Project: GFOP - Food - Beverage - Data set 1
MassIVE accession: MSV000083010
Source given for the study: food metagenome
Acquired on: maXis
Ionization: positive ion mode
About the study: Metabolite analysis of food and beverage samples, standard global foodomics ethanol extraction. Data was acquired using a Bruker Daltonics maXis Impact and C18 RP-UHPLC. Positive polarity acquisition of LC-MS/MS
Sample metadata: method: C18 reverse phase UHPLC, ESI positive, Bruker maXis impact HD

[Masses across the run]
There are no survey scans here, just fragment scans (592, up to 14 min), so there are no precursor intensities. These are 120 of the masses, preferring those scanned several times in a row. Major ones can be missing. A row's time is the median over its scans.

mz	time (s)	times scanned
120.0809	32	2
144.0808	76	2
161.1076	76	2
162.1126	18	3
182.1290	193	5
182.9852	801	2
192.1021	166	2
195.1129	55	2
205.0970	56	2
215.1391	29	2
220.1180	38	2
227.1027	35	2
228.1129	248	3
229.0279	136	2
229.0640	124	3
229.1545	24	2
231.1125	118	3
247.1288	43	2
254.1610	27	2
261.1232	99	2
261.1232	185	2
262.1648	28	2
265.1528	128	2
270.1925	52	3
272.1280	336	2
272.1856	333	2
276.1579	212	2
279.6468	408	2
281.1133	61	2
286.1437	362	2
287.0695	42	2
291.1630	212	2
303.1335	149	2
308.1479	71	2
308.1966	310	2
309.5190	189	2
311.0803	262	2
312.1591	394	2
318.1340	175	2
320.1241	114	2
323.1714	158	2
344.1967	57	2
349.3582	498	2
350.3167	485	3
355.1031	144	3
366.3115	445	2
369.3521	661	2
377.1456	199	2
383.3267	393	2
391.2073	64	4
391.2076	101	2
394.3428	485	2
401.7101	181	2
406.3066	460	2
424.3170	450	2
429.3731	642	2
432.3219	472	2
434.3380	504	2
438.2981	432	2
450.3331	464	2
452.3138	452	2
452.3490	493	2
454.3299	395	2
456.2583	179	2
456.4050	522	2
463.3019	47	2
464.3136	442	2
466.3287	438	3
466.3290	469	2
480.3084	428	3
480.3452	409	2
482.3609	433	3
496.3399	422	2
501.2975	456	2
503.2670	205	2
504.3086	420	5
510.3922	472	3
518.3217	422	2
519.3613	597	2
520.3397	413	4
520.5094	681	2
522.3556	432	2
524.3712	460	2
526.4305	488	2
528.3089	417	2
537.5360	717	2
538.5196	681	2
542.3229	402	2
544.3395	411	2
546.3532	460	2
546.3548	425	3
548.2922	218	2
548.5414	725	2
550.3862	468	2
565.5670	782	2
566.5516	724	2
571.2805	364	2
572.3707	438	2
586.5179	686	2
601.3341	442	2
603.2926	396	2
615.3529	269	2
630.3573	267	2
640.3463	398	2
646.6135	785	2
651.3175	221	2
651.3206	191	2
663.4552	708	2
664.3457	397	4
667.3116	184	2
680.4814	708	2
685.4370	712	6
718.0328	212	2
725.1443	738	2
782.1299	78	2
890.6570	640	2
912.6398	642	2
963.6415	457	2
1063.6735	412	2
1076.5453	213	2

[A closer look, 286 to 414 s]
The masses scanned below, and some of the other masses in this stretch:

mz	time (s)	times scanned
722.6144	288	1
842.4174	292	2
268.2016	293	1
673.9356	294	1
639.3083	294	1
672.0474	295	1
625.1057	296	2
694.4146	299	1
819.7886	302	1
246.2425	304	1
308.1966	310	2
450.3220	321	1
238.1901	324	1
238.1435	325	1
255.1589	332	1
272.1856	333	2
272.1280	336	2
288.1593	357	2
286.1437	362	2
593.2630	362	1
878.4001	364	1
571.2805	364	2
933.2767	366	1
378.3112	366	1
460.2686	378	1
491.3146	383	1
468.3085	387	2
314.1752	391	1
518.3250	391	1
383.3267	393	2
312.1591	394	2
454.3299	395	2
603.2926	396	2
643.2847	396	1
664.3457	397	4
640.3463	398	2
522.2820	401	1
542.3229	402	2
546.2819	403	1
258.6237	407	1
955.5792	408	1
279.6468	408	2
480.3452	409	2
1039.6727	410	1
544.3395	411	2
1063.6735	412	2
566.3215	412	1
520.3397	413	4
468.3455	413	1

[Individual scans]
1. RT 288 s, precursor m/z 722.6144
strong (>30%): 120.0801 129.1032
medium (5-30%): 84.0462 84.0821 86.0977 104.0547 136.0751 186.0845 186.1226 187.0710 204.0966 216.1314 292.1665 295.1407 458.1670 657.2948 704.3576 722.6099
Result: Formula: undetermined. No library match.

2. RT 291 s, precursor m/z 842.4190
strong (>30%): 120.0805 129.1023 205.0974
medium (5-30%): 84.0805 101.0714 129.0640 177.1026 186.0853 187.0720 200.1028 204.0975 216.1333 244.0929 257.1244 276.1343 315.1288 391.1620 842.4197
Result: Fragments with one fitting formula: 129.1023 C6H13N2O+, 120.0805 C8H10N+, 101.0714 C4H9N2O+, 84.0805 C5H10N+. Possible markers: 120.0805 (phenylalanine immonium). Formula: undetermined. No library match.

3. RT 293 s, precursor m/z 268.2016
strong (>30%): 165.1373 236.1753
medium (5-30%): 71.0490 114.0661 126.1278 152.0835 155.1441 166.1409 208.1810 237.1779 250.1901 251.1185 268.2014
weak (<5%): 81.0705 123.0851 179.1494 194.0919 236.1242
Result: Precursor loses H2O to 250.1901, CH4O to 236.1753, C2H4O2 to 208.1810. Fragments with one fitting formula: 126.1278 C8H16N+, 114.0661 C4H8N3O+, 71.0490 C4H7O+. Formula: undetermined. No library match.

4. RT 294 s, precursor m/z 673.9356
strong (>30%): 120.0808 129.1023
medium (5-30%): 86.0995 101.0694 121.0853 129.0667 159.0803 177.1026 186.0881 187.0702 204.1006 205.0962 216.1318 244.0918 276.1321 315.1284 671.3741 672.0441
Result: Fragments with one fitting formula: 129.1023 C6H13N2O+, 120.0808 C8H10N+. Possible markers: 120.0808 (phenylalanine immonium). Formula: undetermined. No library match.

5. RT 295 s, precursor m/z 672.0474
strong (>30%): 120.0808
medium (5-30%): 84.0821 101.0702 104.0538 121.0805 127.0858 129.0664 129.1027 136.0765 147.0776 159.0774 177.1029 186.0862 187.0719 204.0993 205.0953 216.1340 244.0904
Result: Fragments with one fitting formula: 129.1027 C6H13N2O+, 129.0664 C5H9N2O2+, 120.0808 C8H10N+. Possible markers: 120.0808 (phenylalanine immonium). Formula: undetermined. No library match.

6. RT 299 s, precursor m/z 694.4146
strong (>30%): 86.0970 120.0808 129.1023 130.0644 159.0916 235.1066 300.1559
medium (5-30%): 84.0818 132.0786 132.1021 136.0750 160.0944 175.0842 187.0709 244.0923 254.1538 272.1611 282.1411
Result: Fragments with one fitting formula: 159.0916 C10H11N2+, 132.1021 C6H14NO2+, 129.1023 C6H13N2O+, 120.0808 C8H10N+, 86.0970 C5H12N+. Possible markers: 159.0916 (tryptophan immonium), 120.0808 (phenylalanine immonium), 86.0970 (leucine or isoleucine immonium). Formula: undetermined. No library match.

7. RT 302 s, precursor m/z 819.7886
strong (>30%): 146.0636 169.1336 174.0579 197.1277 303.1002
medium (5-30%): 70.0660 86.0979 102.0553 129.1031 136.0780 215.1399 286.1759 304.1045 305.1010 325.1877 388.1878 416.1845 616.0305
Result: Fragments with one fitting formula: 169.1336 C9H17N2O+, 102.0553 C4H8NO2+. Formula: undetermined. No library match.

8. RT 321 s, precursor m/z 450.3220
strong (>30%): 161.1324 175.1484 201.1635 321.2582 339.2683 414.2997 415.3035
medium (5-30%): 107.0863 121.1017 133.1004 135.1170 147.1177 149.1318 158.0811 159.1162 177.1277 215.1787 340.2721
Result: [M+H]+ of C26H43NO5: Glycoursodeoxycholic acid, CC(CCC(=O)NCC(=O)O)C1CCC2C3C(O)CC4CC(O)CCC4(C)C3CCC12C, or an isomer much like it. Likely class: Steroids and steroid derivatives.
Possible structures for C26H43NO5 [M+H]+ (probability): 0.42 Glycoursodeoxycholic acid, CC(CCC(=O)NCC(=O)O)C1CCC2C3C(O)CC4CC(O)CCC4(C)C3CCC12C; 0.03 glycodeoxycholic acid, CC(CCC(=O)NCC(=O)O)C1CCC2C3CCC4CC(O)CCC4(C)C3CC(O)C12C; 0.55 other
Annotated peaks: 107.0863 C8H11+; 121.1017 C9H13+; 133.1004 C10H13+; 135.1170 C10H15+; 147.1177 C11H15+; 149.1318 C11H17+; 158.0811 C7H12NO3+; 159.1162 C12H15+; 161.1324 C12H17+; 175.1484 C13H19+; 177.1277 C12H17O+; 201.1635 C15H21+; 215.1787 C16H23+; 321.2582 C24H33+; 339.2683 C24H35O+; 414.2997 C26H40NO3+

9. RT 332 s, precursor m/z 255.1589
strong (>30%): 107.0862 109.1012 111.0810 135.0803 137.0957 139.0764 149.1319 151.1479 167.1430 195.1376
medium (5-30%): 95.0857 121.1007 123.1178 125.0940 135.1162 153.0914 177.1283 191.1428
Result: The ion is C14H23O4+.
Annotated peaks: 95.0857 C7H11+; 107.0862 C8H11+; 109.1012 C8H13+; 111.0810 C7H11O+; 121.1007 C9H13+; 123.1178 C9H15+; 135.0803 C9H11O+; 135.1162 C10H15+; 137.0957 C9H13O+; 139.0764 C8H11O2+; 149.1319 C11H17+; 151.1479 C11H19+; 153.0914 C9H13O2+; 167.1430 C11H19O+; 177.1283 C12H17O+; 191.1428 C13H19O+; 195.1376 C12H19O2+

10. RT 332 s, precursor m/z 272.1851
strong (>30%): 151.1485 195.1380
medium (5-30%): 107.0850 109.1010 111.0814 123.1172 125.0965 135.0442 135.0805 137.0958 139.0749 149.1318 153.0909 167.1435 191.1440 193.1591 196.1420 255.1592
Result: Ion C14H26NO4+, likely [M+NH4]+ of C14H22O4; structure open.
Annotated peaks: 107.0850 C8H11+; 109.1010 C8H13+; 111.0814 C7H11O+; 123.1172 C9H15+; 125.0965 C8H13O+; 135.0442 C8H7O2+; 135.0805 C9H11O+; 137.0958 C9H13O+; 139.0749 C8H11O2+; 149.1318 C11H17+; 151.1485 C11H19+; 153.0909 C9H13O2+; 167.1435 C11H19O+; 191.1440 C13H19O+; 193.1591 C13H21O+; 195.1380 C12H19O2+; 255.1592 C14H23O4+

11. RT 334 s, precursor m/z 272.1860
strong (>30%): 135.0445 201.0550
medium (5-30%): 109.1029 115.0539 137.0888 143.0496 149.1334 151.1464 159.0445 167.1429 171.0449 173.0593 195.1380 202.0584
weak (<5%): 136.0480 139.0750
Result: The ion is C14H26NO4+. A better scan would help confirm this. Much of the strong signal is not assigned to this ion.

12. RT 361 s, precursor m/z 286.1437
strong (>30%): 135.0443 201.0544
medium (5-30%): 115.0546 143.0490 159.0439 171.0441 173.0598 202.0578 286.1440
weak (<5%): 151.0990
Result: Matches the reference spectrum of Piperine. Formula C17H19NO3, ion [M+H]+, structure O=C(C=CC=Cc1ccc2c(c1)OCO2)N1CCCCC1. Class: Alkaloids and derivatives.
Annotated peaks: 115.0546 C9H7+; 135.0443 C8H7O2+; 143.0490 C10H7O+; 159.0439 C10H7O2+; 171.0441 C11H7O2+; 173.0598 C11H9O2+ (piece *C=CC=Cc1ccc2c(c1)OCO2); 201.0544 C12H9O3+ (piece *C(=O)C=CC=Cc1ccc2c(c1)OCO2); 286.1440 precursor

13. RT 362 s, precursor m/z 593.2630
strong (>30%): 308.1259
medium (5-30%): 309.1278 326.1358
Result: Appears at about the same time as scan 12, and the two masses fit one molecule, C17H19NO3, as [M+H]+ there and [2M+Na]+ here. So this ion is probably C34H38N2NaO6+.
Annotated peaks: 308.1259 C17H19NNaO3+; 326.1358 C17H21NNaO4+

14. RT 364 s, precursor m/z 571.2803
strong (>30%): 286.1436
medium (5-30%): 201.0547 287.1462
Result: Comes out with scan 12, and together they fit one molecule, C17H19NO3, as [M+H]+ there and [2M+H]+ here. That would make the ion C34H39N2O6+.
Annotated peaks: 201.0547 C12H9O3+; 286.1436 C17H20NO3+

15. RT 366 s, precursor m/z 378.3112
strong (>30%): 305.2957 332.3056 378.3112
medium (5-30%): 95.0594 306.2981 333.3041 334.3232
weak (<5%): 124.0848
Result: Ion C22H40N3O2+, likely [M+H]+ of C22H39N3O2; structure open. Likely class: Carboxylic acids and derivatives.
Possible structures for C22H39N3O2 [M+H]+ (probability): 0.19 CCCCCCCCCCCCCCCC1NC(C(=O)O)Cc2[nH]cnc21 (in silico); 0.81 other
Annotated peaks: 305.2957 C20H37N2+; 332.3056 C21H38N3+; 334.3232 C21H40N3+; 378.3112 precursor

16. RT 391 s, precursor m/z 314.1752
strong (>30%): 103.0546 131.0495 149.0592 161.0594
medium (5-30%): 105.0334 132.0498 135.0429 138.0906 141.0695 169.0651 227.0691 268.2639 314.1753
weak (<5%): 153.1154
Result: The ion is C19H24NO3+. Likely class: Benzodioxoles.
Annotated peaks: 103.0546 C8H7+; 105.0334 C7H5O+; 131.0495 C9H7O+; 138.0906 C8H12NO+; 141.0695 C11H9+; 149.0592 C9H9O2+; 161.0594 C10H9O2+; 169.0651 C12H9O+; 314.1753 precursor

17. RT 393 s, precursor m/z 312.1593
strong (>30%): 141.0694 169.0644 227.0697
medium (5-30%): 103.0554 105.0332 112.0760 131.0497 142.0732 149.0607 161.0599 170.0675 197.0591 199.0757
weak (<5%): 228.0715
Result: The ion is C19H22NO3+. Likely class: Benzodioxoles.
Annotated peaks: 105.0332 C7H5O+; 112.0760 C6H10NO+; 131.0497 C9H7O+; 141.0694 C11H9+; 149.0607 C9H9O2+; 161.0599 C10H9O2+; 169.0644 C12H9O+; 197.0591 C13H9O2+; 199.0757 C13H11O2+; 227.0697 C14H11O3+

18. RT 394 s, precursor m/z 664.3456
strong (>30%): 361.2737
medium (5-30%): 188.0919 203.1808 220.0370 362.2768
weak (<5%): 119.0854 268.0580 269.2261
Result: Ion C31H55NO12P+, likely [M+H]+ of C31H54NO12P; structure open.
Possible structures for C31H54NO12P [M+H]+ (probability): 0.15 CCCCCC=CCC=CCC=CCC=CCCCC(=O)OC(CO)COP(=O)(O)OCCNCC1(O)OCC(O)C(O)C1O (in silico); 0.05 CCCCCC=CCC=CCC=CCC=CCCCC(=O)OCC(O)COP(=O)(O)OCCNCC1(O)OCC(O)C(O)C1O (in silico); 0.80 other
Annotated peaks: 119.0854 C9H11+; 188.0919 C8H14NO4+; 220.0370 C7H11NO5P+; 268.0580 C8H15NO7P+; 269.2261 C20H29+; 361.2737 C23H37O3+

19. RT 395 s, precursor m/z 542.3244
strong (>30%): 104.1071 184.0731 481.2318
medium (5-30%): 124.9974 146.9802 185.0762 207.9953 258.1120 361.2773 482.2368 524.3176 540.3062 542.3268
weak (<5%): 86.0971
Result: Probably LPC 20:5, C28H48NO7P, as [M+H]+.
Annotated peaks: 86.0971 C5H12N+; 104.1071 C5H14NO+; 184.0731 C5H15NO4P+; 258.1120 C15H16NO3+; 361.2773 C26H35N+•; 542.3268 precursor

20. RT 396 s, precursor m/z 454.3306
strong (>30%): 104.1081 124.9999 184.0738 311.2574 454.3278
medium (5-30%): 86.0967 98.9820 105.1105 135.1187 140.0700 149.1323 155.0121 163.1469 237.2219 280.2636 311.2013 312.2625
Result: Probably LPC O-14:0, C22H48NO6P, as [M+H]+.
Annotated peaks: 86.0967 C5H12N+; 124.9999 C2H6O4P+; 140.0700 C7H10NO2+; 149.1323 C11H17+; 184.0738 C5H15NO4P+; 237.2219 C16H29O+; 311.2574 C19H35O3+; 454.3278 precursor

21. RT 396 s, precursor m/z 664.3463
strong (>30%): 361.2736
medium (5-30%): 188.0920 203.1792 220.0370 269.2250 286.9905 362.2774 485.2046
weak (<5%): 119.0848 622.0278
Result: Ion C31H55NO12P+, likely [M+H]+ of C31H54NO12P; structure open.
Possible structures for C31H54NO12P [M+H]+ (probability): 0.15 CCCCCC=CCC=CCC=CCC=CCCCC(=O)OC(CO)COP(=O)(O)OCCNCC1(O)OCC(O)C(O)C1O (in silico); 0.06 CCCCCC=CCC=CCC=CCC=CCCCC(=O)OCC(O)COP(=O)(O)OCCNCC1(O)OCC(O)C(O)C1O (in silico); 0.79 other
Annotated peaks: 119.0848 C9H11+; 188.0920 C8H14NO4+; 203.1792 C15H23+; 220.0370 C7H11NO5P+; 361.2736 C23H37O3+

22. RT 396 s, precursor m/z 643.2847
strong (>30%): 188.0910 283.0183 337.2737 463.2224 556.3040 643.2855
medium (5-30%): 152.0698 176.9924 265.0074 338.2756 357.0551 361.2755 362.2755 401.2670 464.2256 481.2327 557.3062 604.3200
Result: Ion C29H49NaO12P+, likely [M+Na]+ of C29H49O12P; structure open. Likely class: Glycerophospholipids.
Annotated peaks: 176.9924 C3H7NaO5P+; 283.0183 C6H13NaO9P+; 337.2737 C21H37O3+; 357.0551 C9H19NaO11P+; 361.2755 C23H37O3+; 463.2224 C23H37NaO6P+; 481.2327 C23H39NaO7P+; 643.2855 precursor

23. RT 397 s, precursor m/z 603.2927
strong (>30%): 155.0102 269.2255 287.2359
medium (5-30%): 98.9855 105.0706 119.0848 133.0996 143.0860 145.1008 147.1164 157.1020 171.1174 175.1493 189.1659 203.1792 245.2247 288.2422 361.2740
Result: Tentative composition C29H48O11P+.
Annotated peaks: 105.0706 C8H9+; 119.0848 C9H11+; 143.0860 C11H11+; 145.1008 C11H13+; 147.1164 C11H15+; 155.0102 C3H8O5P+; 157.1020 C12H13+; 171.1174 C13H15+; 203.1792 C15H23+; 361.2740 C23H37O3+

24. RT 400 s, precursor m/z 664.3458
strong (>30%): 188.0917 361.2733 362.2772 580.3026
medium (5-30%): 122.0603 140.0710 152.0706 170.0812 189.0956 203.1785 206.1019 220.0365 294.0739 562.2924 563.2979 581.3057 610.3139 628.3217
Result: Ion C31H55NO12P+, likely [M+H]+ of C31H54NO12P; structure open.
Possible structures for C31H54NO12P [M+H]+ (probability): 0.13 CCCCCC=CCC=CCC=CCC=CCCCC(=O)OC(CO)COP(=O)(O)OCCNCC1(O)OCC(O)C(O)C1O (in silico); 0.06 CCCCCC=CCC=CCC=CCC=CCCCC(=O)OCC(O)COP(=O)(O)OCCNCC1(O)OCC(O)C(O)C1O (in silico); 0.81 other
Annotated peaks: 122.0603 C7H8NO+; 140.0710 C7H10NO2+; 152.0706 C8H10NO2+; 170.0812 C8H12NO3+; 188.0917 C8H14NO4+; 206.1019 C8H16NO5+; 220.0365 C7H11NO5P+; 294.0739 C10H17NO7P+; 361.2733 C23H37O3+; 562.2924 C30H45NO7P+; 580.3026 C30H47NO8P+; 610.3139 C31H49NO9P+

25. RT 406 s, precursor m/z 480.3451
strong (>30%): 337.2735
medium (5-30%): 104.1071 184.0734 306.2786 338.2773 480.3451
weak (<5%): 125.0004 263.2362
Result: A weak lead: LPE O-19:1, C24H50NO6P, [M+H]+.
Annotated peaks: 104.1071 C5H14NO+; 125.0004 C2H6O4P+; 184.0734 C5H15NO4P+; 263.2362 C18H31O+; 337.2735 C21H37O3+; 480.3451 precursor

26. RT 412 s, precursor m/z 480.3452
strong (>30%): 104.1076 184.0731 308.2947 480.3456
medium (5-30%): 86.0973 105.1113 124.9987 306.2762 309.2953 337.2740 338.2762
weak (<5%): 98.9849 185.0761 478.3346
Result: Ion C24H51NO6P+, likely [M+H]+ of C24H50NO6P; structure open. Likely class: Glycerophospholipids.
Annotated peaks: 86.0973 C5H12N+; 98.9849 H4O4P+; 104.1076 C5H14NO+; 184.0731 C5H15NO4P+; 308.2947 C20H38NO+; 337.2740 C21H37O3+; 480.3456 precursor

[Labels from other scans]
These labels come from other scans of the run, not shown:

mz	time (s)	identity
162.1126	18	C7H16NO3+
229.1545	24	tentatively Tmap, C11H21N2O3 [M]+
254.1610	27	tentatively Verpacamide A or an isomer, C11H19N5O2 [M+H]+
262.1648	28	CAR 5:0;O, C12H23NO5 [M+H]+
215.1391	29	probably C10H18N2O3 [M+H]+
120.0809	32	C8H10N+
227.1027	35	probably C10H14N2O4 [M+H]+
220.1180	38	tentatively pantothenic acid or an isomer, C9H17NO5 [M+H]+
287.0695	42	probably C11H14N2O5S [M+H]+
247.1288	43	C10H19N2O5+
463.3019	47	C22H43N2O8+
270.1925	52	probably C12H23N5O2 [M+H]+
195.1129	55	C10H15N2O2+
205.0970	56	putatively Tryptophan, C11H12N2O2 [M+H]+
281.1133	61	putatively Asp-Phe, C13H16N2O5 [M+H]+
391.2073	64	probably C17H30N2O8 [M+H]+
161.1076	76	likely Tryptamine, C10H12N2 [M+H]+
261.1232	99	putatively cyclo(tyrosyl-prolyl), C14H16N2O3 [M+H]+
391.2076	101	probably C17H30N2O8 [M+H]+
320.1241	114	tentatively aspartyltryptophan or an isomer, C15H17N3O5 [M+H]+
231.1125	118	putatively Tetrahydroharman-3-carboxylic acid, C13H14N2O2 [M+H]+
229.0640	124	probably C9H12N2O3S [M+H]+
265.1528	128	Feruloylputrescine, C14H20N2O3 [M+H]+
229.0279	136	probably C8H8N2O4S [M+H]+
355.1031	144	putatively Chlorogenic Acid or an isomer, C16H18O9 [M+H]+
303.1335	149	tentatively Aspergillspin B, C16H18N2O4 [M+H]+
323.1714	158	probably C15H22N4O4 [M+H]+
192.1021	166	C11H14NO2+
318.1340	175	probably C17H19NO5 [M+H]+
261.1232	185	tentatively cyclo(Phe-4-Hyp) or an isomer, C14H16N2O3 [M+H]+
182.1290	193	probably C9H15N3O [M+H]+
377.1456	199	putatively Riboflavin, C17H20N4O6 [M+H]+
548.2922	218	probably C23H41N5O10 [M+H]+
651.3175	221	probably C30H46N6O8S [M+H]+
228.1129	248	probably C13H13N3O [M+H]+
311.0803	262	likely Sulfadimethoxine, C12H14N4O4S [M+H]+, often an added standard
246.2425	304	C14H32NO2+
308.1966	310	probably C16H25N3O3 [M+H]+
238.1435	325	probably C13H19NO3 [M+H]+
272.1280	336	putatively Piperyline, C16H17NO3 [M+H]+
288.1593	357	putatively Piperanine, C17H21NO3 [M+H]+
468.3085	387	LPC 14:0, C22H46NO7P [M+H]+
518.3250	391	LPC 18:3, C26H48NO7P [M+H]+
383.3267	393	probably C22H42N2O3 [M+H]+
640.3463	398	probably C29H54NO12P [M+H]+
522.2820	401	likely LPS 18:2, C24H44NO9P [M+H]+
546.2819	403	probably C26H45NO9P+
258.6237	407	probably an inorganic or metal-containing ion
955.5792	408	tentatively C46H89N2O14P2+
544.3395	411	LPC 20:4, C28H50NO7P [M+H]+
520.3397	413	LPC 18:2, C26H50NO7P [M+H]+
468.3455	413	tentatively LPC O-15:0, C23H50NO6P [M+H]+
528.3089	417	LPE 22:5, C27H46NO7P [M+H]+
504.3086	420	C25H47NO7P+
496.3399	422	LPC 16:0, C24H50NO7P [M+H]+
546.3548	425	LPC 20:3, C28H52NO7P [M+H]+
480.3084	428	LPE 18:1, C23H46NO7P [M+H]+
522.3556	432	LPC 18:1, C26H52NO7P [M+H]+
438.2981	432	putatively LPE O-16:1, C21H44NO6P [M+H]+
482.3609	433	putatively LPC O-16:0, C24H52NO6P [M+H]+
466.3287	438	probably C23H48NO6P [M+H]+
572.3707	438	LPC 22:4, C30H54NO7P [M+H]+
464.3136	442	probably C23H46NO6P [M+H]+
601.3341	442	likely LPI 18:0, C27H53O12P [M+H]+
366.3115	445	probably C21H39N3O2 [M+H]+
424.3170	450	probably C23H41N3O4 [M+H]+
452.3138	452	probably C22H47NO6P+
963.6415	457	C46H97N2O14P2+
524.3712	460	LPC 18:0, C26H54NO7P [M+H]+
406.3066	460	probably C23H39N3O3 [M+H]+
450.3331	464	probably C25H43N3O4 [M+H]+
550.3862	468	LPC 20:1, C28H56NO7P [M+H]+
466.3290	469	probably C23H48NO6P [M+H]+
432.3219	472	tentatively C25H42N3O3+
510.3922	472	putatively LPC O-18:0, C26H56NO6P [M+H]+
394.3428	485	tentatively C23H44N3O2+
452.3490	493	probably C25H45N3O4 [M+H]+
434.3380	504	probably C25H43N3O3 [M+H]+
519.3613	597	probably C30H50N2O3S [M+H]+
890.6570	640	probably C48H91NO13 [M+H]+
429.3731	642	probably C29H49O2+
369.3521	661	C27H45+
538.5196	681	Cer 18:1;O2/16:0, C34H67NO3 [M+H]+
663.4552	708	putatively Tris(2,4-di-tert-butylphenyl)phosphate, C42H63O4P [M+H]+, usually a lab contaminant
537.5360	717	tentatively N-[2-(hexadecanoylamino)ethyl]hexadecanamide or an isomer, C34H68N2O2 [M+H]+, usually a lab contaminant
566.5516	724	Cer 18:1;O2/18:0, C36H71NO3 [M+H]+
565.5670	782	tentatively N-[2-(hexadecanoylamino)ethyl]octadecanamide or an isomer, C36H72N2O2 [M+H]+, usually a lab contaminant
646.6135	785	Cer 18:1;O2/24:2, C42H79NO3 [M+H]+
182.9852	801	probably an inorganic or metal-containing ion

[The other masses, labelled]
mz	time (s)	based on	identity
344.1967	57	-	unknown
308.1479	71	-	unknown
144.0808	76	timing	probably [M+H-NH3]+ of the molecule that gives 161.1076 (likely Tryptamine)
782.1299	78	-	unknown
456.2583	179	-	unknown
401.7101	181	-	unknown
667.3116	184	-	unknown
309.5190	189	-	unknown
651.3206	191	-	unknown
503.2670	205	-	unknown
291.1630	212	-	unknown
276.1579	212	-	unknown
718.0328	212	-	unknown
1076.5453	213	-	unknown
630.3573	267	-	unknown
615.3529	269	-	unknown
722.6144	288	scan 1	unknown
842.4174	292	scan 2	unknown
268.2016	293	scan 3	unknown
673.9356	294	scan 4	unknown
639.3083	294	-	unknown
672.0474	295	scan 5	unknown
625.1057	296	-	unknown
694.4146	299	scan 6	unknown
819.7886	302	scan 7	unknown
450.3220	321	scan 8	Glycoursodeoxycholic acid or an isomer, C26H43NO5 [M+H]+
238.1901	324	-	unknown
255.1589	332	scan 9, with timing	probably [M+H]+ of the molecule that gives 272.1856 (C14H22O4)
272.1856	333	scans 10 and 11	probably C14H22O4 [M+NH4]+
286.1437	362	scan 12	putatively Piperine, C17H19NO3 [M+H]+
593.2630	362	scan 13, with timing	probably [2M+Na]+ of the molecule that gives 286.1437 (putatively Piperine)
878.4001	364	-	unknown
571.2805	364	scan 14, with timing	probably [2M+H]+ of the molecule that gives 286.1437 (putatively Piperine)
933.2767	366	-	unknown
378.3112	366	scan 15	probably C22H39N3O2 [M+H]+
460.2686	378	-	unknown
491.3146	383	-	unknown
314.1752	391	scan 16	C19H24NO3+
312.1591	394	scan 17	C19H22NO3+
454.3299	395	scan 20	likely LPC O-14:0, C22H48NO6P [M+H]+
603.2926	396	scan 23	tentatively C29H48O11P+
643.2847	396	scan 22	probably C29H49O12P [M+Na]+
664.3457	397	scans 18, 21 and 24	probably C31H54NO12P [M+H]+
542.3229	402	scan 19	likely LPC 20:5, C28H48NO7P [M+H]+
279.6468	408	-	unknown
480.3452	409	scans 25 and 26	tentatively LPE O-19:1, C24H50NO6P [M+H]+
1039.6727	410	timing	probably [2M+H]+ of the molecule that gives 520.3397 (LPC 18:2)
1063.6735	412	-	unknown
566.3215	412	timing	probably [M+Na]+ of the molecule that gives 544.3395 (LPC 20:4)
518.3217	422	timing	probably [M+Na]+ of the molecule that gives 496.3399 (LPC 16:0)
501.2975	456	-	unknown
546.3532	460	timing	probably [M+Na]+ of the molecule that gives 524.3712 (LPC 18:0)
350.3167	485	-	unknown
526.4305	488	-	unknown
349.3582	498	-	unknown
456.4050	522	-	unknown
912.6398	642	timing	probably [M+Na]+ of the molecule that gives 890.6570 (C48H91NO13)
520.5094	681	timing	probably [M+H-H2O]+ of the molecule that gives 538.5196 (Cer 18:1;O2/16:0)
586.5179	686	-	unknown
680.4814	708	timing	probably [M+NH4]+ of the molecule that gives 663.4552 (putatively Tris(2,4-di-tert-butylphenyl)phosphate), usually a lab contaminant
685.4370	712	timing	probably [M+Na]+ of the molecule that gives 663.4552 (putatively Tris(2,4-di-tert-butylphenyl)phosphate), usually a lab contaminant
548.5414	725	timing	probably [M+H-H2O]+ of the molecule that gives 566.5516 (Cer 18:1;O2/18:0)
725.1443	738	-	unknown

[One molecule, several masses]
- At 76 s, 2 masses probably come from one molecule, likely Tryptamine (C10H12N2): 161.1076 [M+H]+ and 144.0808 [M+H-NH3]+.
- At 333 s, 2 masses probably come from one molecule, C14H22O4: 272.1856 [M+NH4]+ and 255.1589 [M+H]+.
- At 362 s, 3 masses probably come from one molecule, putatively Piperine (C17H19NO3): 286.1437 [M+H]+, 571.2805 [2M+H]+ and 593.2630 [2M+Na]+.
- At 411 s, 2 masses probably come from one molecule, LPC 20:4 (C28H50NO7P): 544.3395 [M+H]+ and 566.3215 [M+Na]+.
- At 413 s, 2 masses probably come from one molecule, LPC 18:2 (C26H50NO7P): 520.3397 [M+H]+ and 1039.6727 [2M+H]+.
- At 422 s, 2 masses probably come from one molecule, LPC 16:0 (C24H50NO7P): 496.3399 [M+H]+ and 518.3217 [M+Na]+.
- At 460 s, 2 masses probably come from one molecule, LPC 18:0 (C26H54NO7P): 524.3712 [M+H]+ and 546.3532 [M+Na]+.
- At 640 s, 2 masses probably come from one molecule, C48H91NO13: 890.6570 [M+H]+ and 912.6398 [M+Na]+.
- At 681 s, 2 masses probably come from one molecule, Cer 18:1;O2/16:0 (C34H67NO3): 538.5196 [M+H]+ and 520.5094 [M+H-H2O]+.
- At 708 s, 3 masses probably come from one molecule, putatively Tris(2,4-di-tert-butylphenyl)phosphate (C42H63O4P), usually a lab contaminant: 663.4552 [M+H]+, 685.4370 [M+Na]+ and 680.4814 [M+NH4]+.
- At 724 s, 2 masses probably come from one molecule, Cer 18:1;O2/18:0 (C36H71NO3): 566.5516 [M+H]+ and 548.5414 [M+H-H2O]+.